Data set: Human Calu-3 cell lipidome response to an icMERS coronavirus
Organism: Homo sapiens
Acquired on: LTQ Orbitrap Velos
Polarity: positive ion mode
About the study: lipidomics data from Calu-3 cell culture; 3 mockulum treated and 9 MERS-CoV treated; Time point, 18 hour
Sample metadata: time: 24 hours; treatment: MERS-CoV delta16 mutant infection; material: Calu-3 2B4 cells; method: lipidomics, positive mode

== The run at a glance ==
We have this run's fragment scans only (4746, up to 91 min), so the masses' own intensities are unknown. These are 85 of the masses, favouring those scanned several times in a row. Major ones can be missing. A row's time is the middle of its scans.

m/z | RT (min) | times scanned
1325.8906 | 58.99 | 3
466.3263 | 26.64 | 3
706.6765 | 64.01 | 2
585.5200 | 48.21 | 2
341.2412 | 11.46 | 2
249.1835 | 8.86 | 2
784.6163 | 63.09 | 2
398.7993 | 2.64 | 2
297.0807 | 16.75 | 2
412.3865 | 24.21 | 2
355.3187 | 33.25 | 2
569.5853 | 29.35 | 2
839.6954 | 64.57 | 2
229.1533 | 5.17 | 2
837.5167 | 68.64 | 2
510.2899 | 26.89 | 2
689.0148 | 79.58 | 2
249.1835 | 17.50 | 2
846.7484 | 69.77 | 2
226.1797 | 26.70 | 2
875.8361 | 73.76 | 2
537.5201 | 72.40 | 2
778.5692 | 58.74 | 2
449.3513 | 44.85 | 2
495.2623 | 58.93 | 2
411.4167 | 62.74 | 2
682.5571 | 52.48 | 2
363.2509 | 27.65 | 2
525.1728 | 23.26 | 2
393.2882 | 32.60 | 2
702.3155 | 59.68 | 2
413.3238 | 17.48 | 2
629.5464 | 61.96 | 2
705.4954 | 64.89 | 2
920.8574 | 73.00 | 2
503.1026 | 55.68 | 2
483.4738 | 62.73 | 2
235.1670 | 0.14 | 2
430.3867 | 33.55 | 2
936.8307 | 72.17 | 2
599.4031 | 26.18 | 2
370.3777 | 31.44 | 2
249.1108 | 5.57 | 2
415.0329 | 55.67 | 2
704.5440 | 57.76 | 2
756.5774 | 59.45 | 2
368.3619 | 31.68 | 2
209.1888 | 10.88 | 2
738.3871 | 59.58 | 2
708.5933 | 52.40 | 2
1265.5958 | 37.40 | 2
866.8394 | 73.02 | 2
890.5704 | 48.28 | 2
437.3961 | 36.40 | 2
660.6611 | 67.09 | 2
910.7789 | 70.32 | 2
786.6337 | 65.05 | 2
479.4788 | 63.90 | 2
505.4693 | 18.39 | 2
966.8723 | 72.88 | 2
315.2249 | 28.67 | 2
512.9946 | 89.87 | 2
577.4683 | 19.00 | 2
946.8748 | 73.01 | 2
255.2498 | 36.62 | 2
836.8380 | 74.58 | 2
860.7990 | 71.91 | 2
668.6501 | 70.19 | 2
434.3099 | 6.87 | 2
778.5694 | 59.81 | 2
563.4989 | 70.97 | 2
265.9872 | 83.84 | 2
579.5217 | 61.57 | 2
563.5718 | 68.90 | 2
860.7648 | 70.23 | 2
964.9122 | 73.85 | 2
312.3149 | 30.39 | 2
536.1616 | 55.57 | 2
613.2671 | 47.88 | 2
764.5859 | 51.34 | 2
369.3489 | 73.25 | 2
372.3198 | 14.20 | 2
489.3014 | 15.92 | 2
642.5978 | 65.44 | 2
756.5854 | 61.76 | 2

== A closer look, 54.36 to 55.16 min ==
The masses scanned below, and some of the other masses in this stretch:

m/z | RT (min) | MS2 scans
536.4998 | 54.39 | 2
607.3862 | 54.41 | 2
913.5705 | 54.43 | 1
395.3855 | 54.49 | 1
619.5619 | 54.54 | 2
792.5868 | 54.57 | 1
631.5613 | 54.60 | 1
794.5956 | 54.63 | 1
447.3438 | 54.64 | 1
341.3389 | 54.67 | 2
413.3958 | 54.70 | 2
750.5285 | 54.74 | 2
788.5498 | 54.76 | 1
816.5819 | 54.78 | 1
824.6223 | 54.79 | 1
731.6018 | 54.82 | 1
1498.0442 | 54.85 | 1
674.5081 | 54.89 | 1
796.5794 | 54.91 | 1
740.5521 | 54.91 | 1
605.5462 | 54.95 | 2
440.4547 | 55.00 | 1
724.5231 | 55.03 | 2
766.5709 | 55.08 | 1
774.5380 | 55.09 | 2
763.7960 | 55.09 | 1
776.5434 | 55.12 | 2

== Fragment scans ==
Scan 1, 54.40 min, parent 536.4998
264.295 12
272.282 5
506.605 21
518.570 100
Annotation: The ion is C34H66NO3+. A better scan would help confirm this. Much of the strong signal is not assigned to this ion.

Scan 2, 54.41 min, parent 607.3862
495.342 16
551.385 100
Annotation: Ion formula probably C38H56O4P+. A better scan would help confirm this. Much of the strong signal is not assigned to this ion.

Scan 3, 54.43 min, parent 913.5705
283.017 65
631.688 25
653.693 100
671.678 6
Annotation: Ion formula probably C47H87NaO13P+. Much of the strong signal is not assigned to this ion.

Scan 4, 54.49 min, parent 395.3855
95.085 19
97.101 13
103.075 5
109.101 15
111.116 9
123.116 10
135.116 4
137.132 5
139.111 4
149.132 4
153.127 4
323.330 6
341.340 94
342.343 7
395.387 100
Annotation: Ion formula probably C26H51O2+.
Peak formulas, by exact mass: 395.387 = C26H51O2+ precursor; 341.340 = C22H45O2+ loss of C4H6; 323.330 = C22H43O+ loss of C4H8O; 153.127 = C10H17O+; 149.132 = C11H17+; 139.111 = C9H15O+; 137.132 = C10H17+; 135.116 = C10H15+; 123.116 = C9H15+; 111.116 = C8H15+; 109.101 = C8H13+; 103.075 = C5H11O2+; 97.101 = C7H13+; 95.085 = C7H11+

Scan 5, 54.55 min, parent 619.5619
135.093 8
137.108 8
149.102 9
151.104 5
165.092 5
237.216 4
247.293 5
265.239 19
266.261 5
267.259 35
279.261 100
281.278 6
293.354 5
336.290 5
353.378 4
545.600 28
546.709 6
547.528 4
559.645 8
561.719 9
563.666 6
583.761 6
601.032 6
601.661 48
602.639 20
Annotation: The ion is C40H75O4+. A better scan would help confirm this.

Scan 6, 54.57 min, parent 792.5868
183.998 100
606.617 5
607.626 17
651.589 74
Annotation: Ion formula probably C46H83NO7P+. A better scan would help confirm this.

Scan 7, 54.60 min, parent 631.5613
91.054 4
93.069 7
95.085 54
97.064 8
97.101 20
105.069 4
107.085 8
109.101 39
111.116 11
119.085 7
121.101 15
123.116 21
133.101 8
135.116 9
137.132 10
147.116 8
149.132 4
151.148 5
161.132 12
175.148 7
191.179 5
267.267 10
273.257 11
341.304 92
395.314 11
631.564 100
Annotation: Likely formula C41H76O5 ([M+H-H2O]+, ion C41H75O4+).
Peak formulas, by exact mass: 631.564 = C41H75O4+ precursor; 395.314 = C24H43O4+; 341.304 = C21H41O3+; 273.257 = C20H33+; 267.267 = C18H35O+; 191.179 = C14H23+; 175.148 = C13H19+; 161.132 = C12H17+; 151.148 = C11H19+; 149.132 = C11H17+; 147.116 = C11H15+; 137.132 = C10H17+; 135.116 = C10H15+; 133.101 = C10H13+; 123.116 = C9H15+; 121.101 = C9H13+; 119.085 = C9H11+; 111.116 = C8H15+; 109.101 = C8H13+; 107.085 = C8H11+; 105.069 = C8H9+; 97.101 = C7H13+; 97.064 = C6H9O+; 95.085 = C7H11+; 93.069 = C7H9+; 91.054 = C7H7+

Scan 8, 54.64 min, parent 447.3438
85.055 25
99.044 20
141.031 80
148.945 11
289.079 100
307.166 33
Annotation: Ion formula probably C28H47O4+. A better scan would help confirm this. Much of the strong signal is not assigned to this ion.

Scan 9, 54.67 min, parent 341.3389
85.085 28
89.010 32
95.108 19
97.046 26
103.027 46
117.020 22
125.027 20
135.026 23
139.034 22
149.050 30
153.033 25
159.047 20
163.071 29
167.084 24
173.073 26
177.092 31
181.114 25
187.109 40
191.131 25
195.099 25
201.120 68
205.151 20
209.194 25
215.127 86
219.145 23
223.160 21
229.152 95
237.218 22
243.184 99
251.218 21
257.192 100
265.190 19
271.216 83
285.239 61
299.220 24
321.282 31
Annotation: Ion formula probably C22H45O2+. Much of the strong signal is not assigned to this ion.

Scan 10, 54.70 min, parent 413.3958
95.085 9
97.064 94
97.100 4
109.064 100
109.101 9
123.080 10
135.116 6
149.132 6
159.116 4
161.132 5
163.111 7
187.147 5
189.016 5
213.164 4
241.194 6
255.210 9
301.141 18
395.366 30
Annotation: Likely formula C26H52O3 ([M+H]+, ion C26H53O3+).
Peak formulas, by exact mass: 161.132 = C12H17+; 149.132 = C11H17+; 135.116 = C10H15+; 123.080 = C8H11O+; 109.101 = C8H13+; 109.064 = C7H9O+; 97.100 = C7H13+; 97.064 = C6H9O+; 95.085 = C7H11+

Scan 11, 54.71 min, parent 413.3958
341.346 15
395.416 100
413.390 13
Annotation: Ion formula probably C26H53O3+. A better scan would help confirm this. Much of the strong signal is not assigned to this ion.

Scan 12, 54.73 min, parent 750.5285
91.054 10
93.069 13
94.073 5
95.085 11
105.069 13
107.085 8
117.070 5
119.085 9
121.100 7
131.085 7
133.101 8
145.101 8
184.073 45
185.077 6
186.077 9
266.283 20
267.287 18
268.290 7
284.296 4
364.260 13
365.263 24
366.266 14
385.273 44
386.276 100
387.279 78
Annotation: Low-mass fragments fit 145.101 C11H13+, 133.101 C10H13+, 131.085 C10H11+, 121.100 C9H13+, 119.085 C9H11+, 107.085 C8H11+, 105.069 C8H9+, 95.085 C7H11+, 93.069 C7H9+, 91.054 C7H7+. Formula: undetermined. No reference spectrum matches.

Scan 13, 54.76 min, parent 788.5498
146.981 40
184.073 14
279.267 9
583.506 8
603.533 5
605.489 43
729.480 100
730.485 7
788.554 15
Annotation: Likely the lipid PC O-36:5 (C44H80NO7P, [M+Na]+).
Peak formulas, by exact mass: 788.554 = C44H80NNaO7P+ precursor; 729.480 = C41H71NaO7P+ loss of C3H9N; 279.267 = C19H35O+; 146.981 = C2H5NaO4P+

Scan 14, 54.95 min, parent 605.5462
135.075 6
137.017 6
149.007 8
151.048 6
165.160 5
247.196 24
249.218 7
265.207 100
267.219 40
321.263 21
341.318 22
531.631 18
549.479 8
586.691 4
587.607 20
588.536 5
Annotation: The ion is C39H73O4+. A better scan would help confirm this.

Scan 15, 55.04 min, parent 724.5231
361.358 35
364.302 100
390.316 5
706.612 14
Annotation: Ion formula probably C41H75NO7P+. A better scan would help confirm this.

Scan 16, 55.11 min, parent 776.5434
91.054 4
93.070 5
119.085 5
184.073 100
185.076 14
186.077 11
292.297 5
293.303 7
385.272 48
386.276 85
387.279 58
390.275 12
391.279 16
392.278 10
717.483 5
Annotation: Ion formula probably C45H77NO7P+. What was isolated is the M+2 isotope of that ion.

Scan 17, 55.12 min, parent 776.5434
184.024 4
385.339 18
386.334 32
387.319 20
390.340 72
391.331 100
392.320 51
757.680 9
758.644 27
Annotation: Ion formula probably C45H77NO7P+. What was isolated is the M+2 isotope of that ion.

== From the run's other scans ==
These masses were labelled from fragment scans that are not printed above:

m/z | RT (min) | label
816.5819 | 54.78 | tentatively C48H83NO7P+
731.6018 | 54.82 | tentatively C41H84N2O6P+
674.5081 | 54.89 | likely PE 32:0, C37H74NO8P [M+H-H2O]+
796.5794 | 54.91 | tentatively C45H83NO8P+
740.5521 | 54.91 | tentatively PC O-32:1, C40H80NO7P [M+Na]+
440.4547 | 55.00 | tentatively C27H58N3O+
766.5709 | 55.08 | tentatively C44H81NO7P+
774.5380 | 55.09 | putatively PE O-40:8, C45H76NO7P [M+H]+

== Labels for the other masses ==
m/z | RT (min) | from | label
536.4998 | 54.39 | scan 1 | probably C34H66NO3+ (the spectrum may be mixed)
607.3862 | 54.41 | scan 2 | tentatively C38H56O4P+ (the spectrum may be mixed)
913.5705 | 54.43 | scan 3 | tentatively C47H87NaO13P+ (the spectrum may be mixed)
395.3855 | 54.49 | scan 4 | tentatively C26H51O2+
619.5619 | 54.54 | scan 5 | probably C40H75O4+
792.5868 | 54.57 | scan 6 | tentatively C46H83NO7P+
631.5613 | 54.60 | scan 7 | probably C41H76O5 [M+H-H2O]+
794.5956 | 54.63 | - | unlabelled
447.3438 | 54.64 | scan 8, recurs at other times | tentatively C28H47O4+ (the spectrum may be mixed) (perhaps background, or a peak's tail)
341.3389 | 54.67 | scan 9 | tentatively C22H45O2+ (the spectrum may be mixed)
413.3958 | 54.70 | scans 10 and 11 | probably C26H52O3 [M+H]+
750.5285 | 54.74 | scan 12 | unlabelled
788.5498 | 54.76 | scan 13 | likely PC O-36:5, C44H80NO7P [M+Na]+
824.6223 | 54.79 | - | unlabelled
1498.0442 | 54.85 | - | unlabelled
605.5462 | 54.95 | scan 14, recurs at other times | probably C39H73O4+ (perhaps background, or a peak's tail)
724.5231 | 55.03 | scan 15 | tentatively C41H75NO7P+
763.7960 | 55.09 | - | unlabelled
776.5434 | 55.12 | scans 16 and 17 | perhaps an isotope peak of C45H77NO7P+